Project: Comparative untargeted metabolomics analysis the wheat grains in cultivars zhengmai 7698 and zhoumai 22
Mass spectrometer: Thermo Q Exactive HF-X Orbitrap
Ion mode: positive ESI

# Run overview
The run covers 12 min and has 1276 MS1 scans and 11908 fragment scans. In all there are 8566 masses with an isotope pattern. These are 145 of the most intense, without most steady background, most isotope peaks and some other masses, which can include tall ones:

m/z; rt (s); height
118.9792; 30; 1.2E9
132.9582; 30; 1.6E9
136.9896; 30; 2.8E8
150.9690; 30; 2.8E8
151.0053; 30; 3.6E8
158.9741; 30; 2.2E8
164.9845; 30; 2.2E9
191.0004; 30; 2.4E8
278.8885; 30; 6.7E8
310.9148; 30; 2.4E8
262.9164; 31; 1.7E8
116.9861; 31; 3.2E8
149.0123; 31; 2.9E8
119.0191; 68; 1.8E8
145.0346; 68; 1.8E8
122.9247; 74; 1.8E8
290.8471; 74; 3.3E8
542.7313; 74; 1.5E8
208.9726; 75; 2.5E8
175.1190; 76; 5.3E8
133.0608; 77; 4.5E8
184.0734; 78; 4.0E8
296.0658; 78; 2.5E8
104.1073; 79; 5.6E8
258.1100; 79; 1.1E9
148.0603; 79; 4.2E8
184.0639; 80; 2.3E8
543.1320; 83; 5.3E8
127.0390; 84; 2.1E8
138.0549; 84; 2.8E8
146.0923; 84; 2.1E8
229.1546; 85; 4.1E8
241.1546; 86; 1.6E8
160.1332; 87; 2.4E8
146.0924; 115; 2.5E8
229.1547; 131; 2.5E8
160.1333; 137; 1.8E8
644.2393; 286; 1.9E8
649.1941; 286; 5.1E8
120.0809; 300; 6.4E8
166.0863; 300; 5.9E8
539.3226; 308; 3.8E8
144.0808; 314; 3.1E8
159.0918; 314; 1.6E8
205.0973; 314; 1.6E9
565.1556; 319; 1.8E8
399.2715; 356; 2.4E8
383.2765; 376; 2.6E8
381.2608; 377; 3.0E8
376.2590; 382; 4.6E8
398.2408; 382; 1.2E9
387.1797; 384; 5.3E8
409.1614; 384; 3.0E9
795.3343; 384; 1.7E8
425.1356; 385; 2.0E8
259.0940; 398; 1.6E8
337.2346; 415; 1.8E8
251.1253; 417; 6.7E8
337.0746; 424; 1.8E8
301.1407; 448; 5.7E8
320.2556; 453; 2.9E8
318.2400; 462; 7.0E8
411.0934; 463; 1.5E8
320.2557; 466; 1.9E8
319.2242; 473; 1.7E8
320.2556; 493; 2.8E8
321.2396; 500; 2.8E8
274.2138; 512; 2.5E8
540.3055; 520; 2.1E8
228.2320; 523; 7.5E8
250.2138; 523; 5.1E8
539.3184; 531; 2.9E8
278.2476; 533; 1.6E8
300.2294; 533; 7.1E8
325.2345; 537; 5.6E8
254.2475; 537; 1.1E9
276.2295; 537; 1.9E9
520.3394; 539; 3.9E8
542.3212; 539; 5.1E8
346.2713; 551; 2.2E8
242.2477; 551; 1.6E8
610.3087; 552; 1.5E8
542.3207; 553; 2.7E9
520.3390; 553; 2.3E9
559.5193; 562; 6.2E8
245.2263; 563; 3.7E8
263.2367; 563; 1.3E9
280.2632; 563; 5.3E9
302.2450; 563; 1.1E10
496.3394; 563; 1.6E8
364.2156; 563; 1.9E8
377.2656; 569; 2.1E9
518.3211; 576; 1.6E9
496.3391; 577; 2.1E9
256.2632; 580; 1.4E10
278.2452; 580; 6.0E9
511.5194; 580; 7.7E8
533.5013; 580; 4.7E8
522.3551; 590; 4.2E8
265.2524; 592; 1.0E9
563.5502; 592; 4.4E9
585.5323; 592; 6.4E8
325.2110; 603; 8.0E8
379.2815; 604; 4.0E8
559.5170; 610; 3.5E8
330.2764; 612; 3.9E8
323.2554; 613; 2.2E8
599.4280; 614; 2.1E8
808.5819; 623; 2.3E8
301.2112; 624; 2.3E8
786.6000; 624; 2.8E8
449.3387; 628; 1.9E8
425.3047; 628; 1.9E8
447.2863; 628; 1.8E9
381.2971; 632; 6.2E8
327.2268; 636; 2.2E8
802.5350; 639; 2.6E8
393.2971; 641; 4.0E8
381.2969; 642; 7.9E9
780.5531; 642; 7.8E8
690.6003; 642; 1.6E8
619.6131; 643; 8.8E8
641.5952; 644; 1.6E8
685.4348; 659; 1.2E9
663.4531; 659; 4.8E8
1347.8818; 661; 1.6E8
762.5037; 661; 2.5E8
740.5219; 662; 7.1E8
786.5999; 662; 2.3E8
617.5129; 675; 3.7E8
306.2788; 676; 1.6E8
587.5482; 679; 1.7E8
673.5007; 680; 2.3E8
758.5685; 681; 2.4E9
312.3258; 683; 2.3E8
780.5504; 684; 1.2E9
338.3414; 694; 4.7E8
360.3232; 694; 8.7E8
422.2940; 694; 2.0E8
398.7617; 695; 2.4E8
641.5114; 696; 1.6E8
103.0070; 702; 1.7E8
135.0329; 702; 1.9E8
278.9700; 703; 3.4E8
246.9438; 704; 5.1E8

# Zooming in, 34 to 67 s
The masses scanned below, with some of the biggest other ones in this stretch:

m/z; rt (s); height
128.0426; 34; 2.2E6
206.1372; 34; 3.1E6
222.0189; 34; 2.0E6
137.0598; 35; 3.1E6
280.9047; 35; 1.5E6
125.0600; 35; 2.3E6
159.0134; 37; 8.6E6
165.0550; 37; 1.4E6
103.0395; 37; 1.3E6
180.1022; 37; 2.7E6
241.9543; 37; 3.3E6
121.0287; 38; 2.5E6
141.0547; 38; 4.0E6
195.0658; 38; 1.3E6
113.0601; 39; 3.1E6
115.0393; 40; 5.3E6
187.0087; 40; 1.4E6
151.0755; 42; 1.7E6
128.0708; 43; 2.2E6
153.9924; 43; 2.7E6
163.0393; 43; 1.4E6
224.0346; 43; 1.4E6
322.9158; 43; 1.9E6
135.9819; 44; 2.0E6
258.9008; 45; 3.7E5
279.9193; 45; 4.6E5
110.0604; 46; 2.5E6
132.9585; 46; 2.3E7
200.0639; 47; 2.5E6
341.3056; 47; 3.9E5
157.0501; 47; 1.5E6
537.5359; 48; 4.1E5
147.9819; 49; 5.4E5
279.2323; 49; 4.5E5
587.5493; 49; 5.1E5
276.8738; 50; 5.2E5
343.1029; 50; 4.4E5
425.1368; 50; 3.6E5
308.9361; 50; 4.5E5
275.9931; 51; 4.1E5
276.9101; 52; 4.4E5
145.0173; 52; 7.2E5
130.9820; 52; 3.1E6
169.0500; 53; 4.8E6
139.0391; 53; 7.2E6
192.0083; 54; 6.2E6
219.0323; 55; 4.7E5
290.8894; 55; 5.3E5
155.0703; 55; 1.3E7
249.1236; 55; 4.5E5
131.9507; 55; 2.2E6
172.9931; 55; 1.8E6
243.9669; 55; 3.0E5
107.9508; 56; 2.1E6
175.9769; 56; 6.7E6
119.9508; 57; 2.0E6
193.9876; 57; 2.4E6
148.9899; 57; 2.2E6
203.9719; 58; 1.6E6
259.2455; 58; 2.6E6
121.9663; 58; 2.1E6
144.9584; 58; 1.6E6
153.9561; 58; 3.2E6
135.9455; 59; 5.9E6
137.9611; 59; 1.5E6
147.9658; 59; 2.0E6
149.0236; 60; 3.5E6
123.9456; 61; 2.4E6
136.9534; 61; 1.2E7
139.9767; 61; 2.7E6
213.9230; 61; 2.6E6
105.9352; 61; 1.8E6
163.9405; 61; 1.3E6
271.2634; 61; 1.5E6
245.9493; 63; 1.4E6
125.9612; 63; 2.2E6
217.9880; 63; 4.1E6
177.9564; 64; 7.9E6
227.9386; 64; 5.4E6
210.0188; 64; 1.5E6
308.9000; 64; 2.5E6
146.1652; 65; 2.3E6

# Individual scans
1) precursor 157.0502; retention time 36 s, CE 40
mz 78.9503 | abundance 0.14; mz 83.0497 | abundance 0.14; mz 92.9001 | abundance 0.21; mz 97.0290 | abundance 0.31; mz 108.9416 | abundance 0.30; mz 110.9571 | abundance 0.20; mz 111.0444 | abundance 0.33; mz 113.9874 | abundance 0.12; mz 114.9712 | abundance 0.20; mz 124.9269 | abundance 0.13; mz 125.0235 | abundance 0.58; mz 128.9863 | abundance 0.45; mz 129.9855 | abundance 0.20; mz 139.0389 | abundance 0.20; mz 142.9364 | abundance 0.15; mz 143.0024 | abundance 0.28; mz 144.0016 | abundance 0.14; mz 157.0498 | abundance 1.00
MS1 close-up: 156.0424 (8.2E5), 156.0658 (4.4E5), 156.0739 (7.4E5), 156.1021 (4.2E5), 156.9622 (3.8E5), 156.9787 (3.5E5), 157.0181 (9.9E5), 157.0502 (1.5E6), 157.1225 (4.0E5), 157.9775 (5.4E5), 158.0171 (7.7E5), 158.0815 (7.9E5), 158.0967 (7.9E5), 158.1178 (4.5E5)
Ion formula C7H9O4+; adduct and structure open. The spectrum may be mixed.

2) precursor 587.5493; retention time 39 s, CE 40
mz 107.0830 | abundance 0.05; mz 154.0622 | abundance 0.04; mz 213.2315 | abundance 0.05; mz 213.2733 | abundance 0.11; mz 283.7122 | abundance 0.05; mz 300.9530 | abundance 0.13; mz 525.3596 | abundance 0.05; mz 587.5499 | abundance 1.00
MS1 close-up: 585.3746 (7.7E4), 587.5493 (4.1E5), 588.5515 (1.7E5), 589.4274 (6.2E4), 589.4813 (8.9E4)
Ion formula C36H72N2NaO2+; adduct and structure open. This ion alone may not settle the call.

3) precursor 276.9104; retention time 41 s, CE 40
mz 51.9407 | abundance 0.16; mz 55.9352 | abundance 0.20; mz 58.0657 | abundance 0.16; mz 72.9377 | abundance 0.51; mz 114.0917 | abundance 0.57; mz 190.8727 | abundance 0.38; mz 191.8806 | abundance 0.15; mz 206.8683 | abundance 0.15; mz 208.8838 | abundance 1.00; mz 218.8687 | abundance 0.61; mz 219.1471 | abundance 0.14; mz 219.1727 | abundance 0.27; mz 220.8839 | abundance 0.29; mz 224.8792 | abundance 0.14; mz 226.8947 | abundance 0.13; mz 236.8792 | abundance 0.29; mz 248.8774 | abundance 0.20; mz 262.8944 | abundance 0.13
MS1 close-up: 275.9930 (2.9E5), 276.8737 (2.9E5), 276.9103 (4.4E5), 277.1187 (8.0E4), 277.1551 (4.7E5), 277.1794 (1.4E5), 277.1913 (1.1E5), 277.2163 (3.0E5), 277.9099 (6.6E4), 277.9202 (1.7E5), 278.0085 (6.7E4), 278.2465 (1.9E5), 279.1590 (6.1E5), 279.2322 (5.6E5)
Likely inorganic or metal-containing ion. The spectrum may be mixed.

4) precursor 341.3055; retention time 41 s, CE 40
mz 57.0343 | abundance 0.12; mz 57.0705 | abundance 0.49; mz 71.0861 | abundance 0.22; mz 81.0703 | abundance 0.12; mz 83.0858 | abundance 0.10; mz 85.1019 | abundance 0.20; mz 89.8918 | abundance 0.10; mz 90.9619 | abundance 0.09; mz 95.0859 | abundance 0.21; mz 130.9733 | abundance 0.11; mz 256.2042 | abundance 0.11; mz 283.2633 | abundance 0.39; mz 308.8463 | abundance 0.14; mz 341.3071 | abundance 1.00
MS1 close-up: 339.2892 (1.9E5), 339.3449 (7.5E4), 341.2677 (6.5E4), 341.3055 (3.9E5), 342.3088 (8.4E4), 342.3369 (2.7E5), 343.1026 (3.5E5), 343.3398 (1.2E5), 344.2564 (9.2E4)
Ion formula C21H41O3+; adduct and structure open. Likely class: Glycerolipids.
Peak formulas, by exact mass: 57.0343 = C3H5O+; 57.0705 = C4H9+; 71.0861 = C5H11+; 81.0703 = C6H9+; 83.0858 = C6H11+; 85.1019 = C6H13+; 95.0859 = C7H11+; 283.2633 = C18H35O2+; 341.3071 = C21H41O3+ precursor

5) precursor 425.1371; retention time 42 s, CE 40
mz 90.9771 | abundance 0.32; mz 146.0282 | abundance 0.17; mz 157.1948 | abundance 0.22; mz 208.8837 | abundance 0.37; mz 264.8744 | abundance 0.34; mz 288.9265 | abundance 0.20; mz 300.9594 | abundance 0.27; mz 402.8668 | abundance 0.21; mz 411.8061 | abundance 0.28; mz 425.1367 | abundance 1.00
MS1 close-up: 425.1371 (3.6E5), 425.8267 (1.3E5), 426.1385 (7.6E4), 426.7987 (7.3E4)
Tentative composition C22H26KO6+. This ion alone may not settle the call. Much of the strong signal is not assigned to this ion.

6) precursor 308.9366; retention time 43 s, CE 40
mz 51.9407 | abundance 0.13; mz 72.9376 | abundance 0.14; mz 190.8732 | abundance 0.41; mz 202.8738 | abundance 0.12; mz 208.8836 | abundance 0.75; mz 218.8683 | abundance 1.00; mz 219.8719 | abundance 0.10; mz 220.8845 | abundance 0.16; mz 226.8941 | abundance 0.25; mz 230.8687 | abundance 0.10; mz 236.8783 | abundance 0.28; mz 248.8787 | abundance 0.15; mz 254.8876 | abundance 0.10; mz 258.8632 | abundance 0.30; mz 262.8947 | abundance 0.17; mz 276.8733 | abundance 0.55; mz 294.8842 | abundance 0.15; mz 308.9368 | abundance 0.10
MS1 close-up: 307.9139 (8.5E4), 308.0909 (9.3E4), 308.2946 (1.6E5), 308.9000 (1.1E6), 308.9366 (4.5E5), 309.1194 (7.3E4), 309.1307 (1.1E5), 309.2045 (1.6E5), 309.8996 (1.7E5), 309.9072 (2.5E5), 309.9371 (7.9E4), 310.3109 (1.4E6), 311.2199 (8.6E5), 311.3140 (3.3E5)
Likely inorganic or metal-containing ion. The spectrum may be mixed.

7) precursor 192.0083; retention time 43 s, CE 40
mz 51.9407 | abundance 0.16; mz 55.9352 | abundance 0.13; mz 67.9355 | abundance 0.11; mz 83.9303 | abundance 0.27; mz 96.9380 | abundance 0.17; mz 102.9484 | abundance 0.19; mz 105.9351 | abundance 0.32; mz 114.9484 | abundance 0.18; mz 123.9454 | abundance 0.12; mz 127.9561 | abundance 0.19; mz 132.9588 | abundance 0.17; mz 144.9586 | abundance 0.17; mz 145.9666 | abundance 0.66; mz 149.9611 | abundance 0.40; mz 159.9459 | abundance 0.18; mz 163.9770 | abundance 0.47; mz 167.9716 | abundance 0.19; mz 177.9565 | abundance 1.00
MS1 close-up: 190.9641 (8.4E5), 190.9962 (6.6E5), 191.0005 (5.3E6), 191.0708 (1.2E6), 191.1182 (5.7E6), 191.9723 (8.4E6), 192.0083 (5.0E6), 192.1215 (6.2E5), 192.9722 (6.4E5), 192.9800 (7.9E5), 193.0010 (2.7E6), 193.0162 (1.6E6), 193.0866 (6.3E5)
Likely inorganic or metal-containing ion. The spectrum may be mixed.

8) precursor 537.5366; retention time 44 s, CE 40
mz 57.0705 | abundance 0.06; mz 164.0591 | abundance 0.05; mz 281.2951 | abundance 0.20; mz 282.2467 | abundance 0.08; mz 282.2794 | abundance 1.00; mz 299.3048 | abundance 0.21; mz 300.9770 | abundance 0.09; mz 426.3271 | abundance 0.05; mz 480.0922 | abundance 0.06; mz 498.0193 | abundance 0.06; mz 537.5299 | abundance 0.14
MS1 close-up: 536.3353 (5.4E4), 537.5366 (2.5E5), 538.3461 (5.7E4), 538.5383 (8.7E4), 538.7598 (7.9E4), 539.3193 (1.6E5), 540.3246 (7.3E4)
[M+H]+ of C34H68N2O2; a weak lead is N-[2-(hexadecanoylamino)ethyl]hexadecanamide, CCCCCCCCCCCCCCCC(=O)NCCNC(=O)CCCCCCCCCCCCCCC or something close to it. Likely class: Fatty Acyls.
Peak formulas, by exact mass: 57.0705 = C4H9+; 281.2951 = C18H37N2+; 282.2794 = C18H36NO+
Candidates for C34H68N2O2 [M+H]+, with the chance of each: 0.41 N-[2-(hexadecanoylamino)ethyl]hexadecanamide, CCCCCCCCCCCCCCCC(=O)NCCNC(=O)CCCCCCCCCCCCCCC; 0.04 2-hexyl-N-[2-(2-hexyldecanoylamino)ethyl]decanamide, CCCCCCCCC(CCCCCC)C(=O)NCCNC(=O)C(CCCCCC)CCCCCCCC; 0.55 not listed

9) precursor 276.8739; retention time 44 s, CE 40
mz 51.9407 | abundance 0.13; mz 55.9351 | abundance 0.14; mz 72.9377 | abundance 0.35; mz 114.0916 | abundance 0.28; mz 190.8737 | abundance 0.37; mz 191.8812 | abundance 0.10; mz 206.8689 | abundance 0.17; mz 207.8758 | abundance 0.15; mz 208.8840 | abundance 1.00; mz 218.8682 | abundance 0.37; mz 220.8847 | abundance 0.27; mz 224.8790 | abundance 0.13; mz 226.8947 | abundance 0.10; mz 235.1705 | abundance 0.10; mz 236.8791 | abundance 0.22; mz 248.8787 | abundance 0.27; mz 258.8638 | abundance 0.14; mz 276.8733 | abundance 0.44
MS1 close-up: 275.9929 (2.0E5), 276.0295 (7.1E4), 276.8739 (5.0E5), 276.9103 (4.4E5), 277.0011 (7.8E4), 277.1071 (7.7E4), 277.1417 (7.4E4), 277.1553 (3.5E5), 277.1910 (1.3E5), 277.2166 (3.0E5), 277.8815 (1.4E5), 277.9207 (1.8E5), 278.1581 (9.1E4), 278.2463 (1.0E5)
Likely inorganic or metal-containing ion. The spectrum may be mixed.

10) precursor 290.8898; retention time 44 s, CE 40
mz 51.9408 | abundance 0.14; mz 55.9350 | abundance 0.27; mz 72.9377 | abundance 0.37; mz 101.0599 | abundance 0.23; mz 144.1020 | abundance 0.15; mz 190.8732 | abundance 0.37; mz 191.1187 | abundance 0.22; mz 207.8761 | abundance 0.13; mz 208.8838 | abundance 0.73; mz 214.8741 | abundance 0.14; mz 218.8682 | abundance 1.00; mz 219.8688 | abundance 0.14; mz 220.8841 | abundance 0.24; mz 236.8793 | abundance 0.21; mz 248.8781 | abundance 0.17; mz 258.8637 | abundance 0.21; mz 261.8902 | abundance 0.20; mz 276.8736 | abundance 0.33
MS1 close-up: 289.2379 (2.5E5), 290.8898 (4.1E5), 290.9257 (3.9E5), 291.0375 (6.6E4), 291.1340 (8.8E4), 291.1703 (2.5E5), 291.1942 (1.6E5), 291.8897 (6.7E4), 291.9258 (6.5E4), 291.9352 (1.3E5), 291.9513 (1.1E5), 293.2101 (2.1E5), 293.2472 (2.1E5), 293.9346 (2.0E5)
Likely inorganic or metal-containing ion. The spectrum may be mixed.

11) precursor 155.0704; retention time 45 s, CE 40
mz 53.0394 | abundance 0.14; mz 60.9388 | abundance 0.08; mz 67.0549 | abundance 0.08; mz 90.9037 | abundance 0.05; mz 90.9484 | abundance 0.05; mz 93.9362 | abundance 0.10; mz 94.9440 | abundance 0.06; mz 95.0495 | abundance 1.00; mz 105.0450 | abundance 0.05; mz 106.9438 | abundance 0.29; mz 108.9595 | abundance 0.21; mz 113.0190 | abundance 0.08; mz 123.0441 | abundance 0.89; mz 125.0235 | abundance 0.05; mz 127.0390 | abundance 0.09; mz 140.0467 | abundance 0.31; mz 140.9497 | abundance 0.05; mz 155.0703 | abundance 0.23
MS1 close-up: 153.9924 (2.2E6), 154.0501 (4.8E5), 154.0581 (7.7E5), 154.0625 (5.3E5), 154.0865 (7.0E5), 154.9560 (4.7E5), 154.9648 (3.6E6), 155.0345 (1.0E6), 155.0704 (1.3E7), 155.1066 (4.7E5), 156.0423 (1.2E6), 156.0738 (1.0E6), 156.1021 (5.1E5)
Ion formula C8H11O3+; adduct and structure open. May be an in-source fragment.
Peak formulas, by exact mass: 53.0394 = C4H5+; 67.0549 = C5H7+; 95.0495 = C6H7O+; 123.0441 = C7H7O2+; 125.0235 = C6H5O3+; 127.0390 = C6H7O3+; 140.0467 = C7H8O3+•; 155.0703 = C8H11O3+ precursor

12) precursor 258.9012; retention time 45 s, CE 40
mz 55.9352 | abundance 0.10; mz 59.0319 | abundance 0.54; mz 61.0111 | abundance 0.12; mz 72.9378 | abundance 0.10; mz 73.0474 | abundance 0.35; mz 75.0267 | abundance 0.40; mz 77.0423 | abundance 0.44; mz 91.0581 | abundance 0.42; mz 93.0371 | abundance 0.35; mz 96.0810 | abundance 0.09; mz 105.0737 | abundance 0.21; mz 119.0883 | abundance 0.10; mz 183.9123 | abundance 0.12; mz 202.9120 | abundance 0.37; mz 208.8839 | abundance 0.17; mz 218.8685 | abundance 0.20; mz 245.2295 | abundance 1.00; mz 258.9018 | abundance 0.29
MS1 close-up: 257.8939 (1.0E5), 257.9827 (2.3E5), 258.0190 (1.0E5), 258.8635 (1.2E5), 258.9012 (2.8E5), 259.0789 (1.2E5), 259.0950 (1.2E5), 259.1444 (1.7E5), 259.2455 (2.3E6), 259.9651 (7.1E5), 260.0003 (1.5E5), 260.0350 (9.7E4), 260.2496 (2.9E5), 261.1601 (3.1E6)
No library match. Formula: undetermined. The spectrum may be mixed.

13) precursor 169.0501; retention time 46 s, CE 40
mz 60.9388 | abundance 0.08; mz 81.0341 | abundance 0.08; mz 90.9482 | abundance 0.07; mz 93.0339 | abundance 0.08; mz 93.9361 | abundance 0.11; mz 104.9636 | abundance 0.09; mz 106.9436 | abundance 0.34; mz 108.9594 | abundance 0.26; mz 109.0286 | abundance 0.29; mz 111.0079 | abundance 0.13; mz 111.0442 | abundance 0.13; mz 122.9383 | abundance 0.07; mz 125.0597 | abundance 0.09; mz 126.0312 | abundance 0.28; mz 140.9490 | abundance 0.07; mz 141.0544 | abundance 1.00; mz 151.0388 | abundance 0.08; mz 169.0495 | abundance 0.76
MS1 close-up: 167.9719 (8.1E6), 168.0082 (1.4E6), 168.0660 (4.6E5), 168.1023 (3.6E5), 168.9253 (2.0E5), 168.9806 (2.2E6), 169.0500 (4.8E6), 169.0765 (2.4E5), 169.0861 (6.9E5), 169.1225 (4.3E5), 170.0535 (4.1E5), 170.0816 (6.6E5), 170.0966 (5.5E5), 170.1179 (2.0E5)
Ion formula C8H9O4+; adduct and structure open.
Peak formulas, by exact mass: 81.0341 = C5H5O+; 93.0339 = C6H5O+; 109.0286 = C6H5O2+; 111.0079 = C5H3O3+; 111.0442 = C6H7O2+; 125.0597 = C7H9O2+; 126.0312 = C6H6O3+•; 141.0544 = C7H9O3+; 151.0388 = C8H7O3+; 169.0495 = C8H9O4+ precursor

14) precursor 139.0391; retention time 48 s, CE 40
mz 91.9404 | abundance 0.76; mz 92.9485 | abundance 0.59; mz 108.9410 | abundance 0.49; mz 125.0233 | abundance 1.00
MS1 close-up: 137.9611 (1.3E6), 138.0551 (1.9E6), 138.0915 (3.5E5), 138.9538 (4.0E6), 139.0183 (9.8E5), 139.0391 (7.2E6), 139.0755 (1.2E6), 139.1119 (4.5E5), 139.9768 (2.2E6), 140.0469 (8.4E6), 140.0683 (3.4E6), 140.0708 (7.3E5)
Tentative composition C7H7O3+. This scan alone may not settle the call. Much of the strong signal is not assigned to this ion. The spectrum may be mixed.

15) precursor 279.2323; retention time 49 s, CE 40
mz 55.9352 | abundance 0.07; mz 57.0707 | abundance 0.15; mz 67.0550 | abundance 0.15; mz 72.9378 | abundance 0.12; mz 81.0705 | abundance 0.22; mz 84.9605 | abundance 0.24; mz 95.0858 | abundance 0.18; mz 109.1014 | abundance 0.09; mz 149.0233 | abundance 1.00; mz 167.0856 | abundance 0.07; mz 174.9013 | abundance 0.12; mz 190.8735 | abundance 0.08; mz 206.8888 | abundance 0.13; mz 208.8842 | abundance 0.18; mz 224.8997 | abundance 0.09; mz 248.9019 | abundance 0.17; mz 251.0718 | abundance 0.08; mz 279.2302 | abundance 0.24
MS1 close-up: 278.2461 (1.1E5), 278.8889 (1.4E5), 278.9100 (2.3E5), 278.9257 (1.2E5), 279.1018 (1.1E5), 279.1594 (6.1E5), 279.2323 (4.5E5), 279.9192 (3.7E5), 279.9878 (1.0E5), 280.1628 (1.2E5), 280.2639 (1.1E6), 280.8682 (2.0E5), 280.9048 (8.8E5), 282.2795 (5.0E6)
Tentative composition C18H31O2+. Much of the strong signal is not assigned to this ion. The spectrum may be mixed.

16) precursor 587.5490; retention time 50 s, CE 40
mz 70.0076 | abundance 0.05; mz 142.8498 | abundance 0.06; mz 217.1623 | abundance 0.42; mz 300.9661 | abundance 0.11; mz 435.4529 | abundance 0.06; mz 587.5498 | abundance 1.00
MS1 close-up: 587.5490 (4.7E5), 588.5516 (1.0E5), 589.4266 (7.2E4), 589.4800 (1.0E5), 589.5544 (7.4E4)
Ion formula C36H72N2NaO2+; adduct and structure open. This ion alone may not settle the call.

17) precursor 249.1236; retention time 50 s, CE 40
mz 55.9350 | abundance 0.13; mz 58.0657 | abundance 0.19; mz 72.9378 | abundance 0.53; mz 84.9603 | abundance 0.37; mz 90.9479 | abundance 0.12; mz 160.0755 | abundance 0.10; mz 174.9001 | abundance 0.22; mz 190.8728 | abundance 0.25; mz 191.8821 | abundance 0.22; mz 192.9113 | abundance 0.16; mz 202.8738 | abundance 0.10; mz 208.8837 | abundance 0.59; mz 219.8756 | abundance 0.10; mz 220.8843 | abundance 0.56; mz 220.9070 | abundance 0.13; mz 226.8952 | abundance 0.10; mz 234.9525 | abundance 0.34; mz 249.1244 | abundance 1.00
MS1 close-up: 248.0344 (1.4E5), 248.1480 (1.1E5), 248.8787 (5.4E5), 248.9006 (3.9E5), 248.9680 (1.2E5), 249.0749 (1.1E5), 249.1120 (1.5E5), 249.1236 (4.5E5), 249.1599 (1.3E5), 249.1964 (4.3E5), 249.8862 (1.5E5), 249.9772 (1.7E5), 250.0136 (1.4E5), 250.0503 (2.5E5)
Likely inorganic or metal-containing ion. The spectrum may be mixed.

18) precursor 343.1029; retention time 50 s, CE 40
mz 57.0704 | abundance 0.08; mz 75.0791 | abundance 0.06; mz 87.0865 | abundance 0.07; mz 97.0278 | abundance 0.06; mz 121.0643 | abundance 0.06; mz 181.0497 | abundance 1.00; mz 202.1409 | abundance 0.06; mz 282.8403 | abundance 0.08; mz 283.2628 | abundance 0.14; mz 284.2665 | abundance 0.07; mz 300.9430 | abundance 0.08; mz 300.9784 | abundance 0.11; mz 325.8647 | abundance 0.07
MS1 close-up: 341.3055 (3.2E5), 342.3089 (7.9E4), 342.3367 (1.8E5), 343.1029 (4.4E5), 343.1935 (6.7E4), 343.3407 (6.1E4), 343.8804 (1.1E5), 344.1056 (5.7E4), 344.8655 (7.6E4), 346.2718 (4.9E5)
C15H19O9+; most likely C15H18O9 as [M+H]+. No structure assigned. This scan alone may not settle the call.
Peak formulas, by exact mass: 57.0704 = C4H9+; 97.0278 = C5H5O2+; 121.0643 = C8H9O+; 181.0497 = C9H9O4+

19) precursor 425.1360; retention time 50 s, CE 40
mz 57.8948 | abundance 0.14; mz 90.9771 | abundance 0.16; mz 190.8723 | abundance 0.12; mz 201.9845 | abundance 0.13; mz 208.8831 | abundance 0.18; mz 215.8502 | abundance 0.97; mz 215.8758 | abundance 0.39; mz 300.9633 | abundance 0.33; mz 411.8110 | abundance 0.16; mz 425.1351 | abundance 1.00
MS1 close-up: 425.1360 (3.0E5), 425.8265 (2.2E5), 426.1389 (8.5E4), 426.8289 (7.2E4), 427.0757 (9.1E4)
Tentative composition C22H26KO6+. This ion alone may not settle the call. Much of the strong signal is not assigned to this ion.

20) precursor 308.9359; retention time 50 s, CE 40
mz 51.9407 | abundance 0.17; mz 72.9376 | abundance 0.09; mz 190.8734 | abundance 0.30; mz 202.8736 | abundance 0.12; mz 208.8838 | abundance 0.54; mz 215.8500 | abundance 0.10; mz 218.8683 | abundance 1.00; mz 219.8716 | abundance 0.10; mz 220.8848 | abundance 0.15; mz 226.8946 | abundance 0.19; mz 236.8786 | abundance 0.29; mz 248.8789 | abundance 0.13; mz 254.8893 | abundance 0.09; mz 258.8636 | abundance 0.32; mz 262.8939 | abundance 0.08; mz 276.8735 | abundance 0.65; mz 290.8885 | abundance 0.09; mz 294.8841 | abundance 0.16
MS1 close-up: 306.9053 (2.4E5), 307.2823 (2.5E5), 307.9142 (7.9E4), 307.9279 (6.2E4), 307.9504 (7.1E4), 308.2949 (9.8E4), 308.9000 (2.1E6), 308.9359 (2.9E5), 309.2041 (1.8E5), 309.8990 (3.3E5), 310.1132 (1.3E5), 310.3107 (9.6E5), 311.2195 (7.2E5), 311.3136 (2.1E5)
Likely inorganic or metal-containing ion. The spectrum may be mixed.

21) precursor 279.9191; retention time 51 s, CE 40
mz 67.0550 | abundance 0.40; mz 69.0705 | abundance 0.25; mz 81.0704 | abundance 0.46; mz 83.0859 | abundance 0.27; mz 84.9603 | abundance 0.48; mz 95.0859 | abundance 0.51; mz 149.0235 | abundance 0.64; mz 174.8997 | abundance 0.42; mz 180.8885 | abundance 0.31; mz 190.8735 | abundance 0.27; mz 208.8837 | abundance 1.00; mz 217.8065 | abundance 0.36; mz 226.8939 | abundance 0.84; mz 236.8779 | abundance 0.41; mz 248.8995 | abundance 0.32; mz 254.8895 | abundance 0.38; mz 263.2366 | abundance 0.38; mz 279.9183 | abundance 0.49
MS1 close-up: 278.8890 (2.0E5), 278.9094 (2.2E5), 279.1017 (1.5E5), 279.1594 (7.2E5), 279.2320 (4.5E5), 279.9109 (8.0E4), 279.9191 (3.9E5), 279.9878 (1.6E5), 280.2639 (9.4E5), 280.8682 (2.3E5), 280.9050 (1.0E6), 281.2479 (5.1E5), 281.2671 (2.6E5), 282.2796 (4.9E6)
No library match. Formula: undetermined. Fragments with one fitting formula: 69.0705 C5H9+, 67.0550 C5H7+. The spectrum may be mixed.

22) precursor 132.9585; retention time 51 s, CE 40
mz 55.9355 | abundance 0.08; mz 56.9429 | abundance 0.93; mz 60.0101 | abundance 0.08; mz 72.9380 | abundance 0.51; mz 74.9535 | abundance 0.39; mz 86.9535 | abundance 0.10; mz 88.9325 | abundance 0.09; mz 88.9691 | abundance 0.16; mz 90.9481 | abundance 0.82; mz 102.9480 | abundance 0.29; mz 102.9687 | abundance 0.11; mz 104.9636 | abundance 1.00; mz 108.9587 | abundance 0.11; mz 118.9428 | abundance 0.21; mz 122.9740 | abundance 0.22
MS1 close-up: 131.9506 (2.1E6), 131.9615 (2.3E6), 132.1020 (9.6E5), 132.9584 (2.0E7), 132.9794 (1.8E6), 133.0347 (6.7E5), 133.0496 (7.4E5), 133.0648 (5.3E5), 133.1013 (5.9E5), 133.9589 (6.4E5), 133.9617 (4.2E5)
Likely inorganic or metal-containing ion.

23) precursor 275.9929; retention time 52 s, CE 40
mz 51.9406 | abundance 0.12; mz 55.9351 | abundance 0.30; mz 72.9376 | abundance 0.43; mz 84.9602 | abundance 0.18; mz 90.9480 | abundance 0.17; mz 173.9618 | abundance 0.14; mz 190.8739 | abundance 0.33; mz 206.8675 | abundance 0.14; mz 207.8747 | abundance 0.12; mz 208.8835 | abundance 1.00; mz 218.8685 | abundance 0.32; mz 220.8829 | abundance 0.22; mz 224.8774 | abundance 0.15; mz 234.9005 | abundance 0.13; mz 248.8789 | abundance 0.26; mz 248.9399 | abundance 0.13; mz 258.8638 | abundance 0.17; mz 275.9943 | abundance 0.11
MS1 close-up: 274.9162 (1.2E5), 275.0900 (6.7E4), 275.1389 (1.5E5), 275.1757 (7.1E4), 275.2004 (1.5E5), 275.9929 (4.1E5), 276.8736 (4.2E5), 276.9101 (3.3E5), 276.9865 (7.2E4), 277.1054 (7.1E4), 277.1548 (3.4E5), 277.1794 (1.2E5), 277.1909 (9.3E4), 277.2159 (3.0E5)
Likely inorganic or metal-containing ion.

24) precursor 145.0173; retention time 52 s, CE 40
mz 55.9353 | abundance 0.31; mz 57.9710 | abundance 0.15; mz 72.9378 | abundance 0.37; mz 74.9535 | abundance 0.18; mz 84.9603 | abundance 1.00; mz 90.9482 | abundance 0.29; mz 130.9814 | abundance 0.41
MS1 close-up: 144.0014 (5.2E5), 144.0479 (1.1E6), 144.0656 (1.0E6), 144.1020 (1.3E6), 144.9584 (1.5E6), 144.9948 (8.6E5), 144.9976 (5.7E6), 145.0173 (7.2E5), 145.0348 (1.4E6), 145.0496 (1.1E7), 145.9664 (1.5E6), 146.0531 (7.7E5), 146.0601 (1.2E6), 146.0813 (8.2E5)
Likely inorganic or metal-containing ion. The spectrum may be mixed.

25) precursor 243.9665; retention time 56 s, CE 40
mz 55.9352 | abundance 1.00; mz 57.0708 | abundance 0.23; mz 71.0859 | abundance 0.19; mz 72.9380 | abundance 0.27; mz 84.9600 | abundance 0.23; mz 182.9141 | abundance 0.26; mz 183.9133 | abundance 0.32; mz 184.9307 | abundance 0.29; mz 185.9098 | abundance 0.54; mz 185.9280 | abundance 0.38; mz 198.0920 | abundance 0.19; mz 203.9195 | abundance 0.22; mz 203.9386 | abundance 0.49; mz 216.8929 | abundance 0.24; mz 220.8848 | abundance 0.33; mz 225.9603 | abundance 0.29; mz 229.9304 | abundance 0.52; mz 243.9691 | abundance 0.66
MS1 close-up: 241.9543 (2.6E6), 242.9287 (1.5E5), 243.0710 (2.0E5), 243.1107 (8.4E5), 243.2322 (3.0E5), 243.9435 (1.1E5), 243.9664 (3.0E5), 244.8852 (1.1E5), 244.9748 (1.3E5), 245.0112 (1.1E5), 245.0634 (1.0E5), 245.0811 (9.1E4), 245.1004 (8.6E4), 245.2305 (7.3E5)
Likely inorganic or metal-containing ion. The spectrum may be mixed.

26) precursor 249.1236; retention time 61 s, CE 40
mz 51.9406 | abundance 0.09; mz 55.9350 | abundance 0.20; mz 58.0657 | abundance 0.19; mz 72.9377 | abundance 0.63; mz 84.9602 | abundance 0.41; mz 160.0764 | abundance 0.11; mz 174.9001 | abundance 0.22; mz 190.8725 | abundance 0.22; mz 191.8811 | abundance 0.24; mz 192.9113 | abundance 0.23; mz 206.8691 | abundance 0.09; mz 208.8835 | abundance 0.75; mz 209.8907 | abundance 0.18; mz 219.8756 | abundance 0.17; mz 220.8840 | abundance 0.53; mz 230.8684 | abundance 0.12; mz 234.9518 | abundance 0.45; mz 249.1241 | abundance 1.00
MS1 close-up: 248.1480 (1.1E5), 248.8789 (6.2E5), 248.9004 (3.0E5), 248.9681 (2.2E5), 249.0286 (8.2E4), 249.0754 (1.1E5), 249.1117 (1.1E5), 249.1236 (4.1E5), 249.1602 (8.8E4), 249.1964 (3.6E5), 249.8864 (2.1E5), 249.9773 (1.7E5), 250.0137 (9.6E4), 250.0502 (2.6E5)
Likely inorganic or metal-containing ion. The spectrum may be mixed.

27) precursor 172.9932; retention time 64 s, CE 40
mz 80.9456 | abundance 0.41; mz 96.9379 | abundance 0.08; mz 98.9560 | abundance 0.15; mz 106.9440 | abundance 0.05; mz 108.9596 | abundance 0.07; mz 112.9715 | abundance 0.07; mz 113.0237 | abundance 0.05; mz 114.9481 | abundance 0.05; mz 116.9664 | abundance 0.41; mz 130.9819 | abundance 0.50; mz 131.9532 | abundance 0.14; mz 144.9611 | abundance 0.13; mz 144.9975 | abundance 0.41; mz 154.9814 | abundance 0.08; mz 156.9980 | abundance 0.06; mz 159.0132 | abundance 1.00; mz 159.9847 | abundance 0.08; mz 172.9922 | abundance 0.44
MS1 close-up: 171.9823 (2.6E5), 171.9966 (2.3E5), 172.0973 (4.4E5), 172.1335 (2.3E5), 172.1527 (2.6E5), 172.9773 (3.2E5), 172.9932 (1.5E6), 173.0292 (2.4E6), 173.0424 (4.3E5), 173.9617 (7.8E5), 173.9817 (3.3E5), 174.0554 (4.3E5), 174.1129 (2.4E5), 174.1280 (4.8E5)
Likely inorganic or metal-containing ion. The spectrum may be mixed.

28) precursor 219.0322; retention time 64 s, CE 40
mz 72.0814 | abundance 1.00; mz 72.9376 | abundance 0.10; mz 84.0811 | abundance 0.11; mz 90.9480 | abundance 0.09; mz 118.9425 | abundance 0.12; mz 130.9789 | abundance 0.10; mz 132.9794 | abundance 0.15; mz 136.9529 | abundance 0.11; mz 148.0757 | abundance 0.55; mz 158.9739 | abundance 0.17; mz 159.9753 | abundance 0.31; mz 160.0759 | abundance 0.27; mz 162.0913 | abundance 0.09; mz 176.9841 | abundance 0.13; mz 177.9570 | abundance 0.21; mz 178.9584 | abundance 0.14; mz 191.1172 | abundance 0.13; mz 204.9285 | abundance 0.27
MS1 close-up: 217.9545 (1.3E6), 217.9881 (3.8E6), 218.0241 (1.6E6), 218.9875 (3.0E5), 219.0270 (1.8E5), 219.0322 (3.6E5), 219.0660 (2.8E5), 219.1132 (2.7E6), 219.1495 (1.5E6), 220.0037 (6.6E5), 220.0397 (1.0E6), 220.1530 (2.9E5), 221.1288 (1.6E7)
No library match. Formula: undetermined. The spectrum may be mixed.

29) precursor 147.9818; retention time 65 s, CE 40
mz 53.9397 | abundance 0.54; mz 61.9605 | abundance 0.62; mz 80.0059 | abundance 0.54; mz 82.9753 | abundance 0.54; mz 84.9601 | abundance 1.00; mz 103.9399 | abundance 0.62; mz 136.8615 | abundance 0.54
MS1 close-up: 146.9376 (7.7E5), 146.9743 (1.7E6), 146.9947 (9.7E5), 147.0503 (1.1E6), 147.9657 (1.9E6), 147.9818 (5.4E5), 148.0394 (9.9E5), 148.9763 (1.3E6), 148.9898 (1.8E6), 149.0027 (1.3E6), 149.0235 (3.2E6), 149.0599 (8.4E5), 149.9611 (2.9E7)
Likely inorganic or metal-containing ion. The spectrum may be mixed.

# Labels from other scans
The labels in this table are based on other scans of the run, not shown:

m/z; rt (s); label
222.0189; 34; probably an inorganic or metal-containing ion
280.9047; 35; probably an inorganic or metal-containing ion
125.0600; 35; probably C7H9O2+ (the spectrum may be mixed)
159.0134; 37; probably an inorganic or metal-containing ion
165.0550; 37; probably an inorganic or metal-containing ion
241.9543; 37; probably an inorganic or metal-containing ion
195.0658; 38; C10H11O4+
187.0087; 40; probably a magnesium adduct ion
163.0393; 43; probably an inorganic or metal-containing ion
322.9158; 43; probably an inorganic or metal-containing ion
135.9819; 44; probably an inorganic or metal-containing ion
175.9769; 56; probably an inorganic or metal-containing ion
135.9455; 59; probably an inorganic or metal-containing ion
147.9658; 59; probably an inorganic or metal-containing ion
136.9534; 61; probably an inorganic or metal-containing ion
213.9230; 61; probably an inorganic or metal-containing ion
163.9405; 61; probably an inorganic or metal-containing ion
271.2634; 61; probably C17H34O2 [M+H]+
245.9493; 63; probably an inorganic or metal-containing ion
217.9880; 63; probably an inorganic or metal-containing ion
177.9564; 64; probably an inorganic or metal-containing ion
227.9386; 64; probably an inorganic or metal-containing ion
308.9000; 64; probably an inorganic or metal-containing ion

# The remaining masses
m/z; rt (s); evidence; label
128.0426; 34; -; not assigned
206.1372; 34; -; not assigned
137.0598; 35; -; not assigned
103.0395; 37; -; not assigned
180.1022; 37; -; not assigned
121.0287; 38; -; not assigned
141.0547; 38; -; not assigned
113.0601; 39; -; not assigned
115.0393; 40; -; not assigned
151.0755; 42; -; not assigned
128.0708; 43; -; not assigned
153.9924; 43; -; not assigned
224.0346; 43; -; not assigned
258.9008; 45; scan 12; not assigned
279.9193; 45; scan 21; not assigned
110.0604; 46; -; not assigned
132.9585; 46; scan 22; probably an inorganic or metal-containing ion
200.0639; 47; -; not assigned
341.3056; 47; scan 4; C21H41O3+
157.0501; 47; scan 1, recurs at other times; probably C7H9O4+ (the spectrum may be mixed) (perhaps background, or a peak's tail)
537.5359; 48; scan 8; tentatively N-[2-(hexadecanoylamino)ethyl]hexadecanamide or an isomer, C34H68N2O2 [M+H]+, usually a lab contaminant
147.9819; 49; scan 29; probably an inorganic or metal-containing ion
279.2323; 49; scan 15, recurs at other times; tentatively C18H31O2+ (the spectrum may be mixed) (perhaps background, or a peak's tail)
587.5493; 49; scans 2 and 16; probably C36H72N2NaO2+
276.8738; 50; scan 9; probably an inorganic or metal-containing ion
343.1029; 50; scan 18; probably C15H18O9 [M+H]+
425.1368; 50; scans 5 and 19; tentatively C22H26KO6+ (the spectrum may be mixed)
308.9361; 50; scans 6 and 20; probably an inorganic or metal-containing ion
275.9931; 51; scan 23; probably an inorganic or metal-containing ion
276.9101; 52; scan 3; probably an inorganic or metal-containing ion
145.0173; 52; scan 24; probably an inorganic or metal-containing ion
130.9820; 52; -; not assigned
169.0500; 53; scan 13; C8H9O4+
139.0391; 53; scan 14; tentatively C7H7O3+ (the spectrum may be mixed)
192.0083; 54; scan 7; probably an inorganic or metal-containing ion
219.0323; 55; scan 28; not assigned
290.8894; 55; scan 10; probably an inorganic or metal-containing ion
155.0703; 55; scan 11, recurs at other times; C8H11O3+ (perhaps background, or a peak's tail)
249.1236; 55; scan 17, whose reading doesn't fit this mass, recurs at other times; not assigned (perhaps background, or a peak's tail)
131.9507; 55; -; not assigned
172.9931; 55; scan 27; probably an inorganic or metal-containing ion
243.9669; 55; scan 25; probably an inorganic or metal-containing ion
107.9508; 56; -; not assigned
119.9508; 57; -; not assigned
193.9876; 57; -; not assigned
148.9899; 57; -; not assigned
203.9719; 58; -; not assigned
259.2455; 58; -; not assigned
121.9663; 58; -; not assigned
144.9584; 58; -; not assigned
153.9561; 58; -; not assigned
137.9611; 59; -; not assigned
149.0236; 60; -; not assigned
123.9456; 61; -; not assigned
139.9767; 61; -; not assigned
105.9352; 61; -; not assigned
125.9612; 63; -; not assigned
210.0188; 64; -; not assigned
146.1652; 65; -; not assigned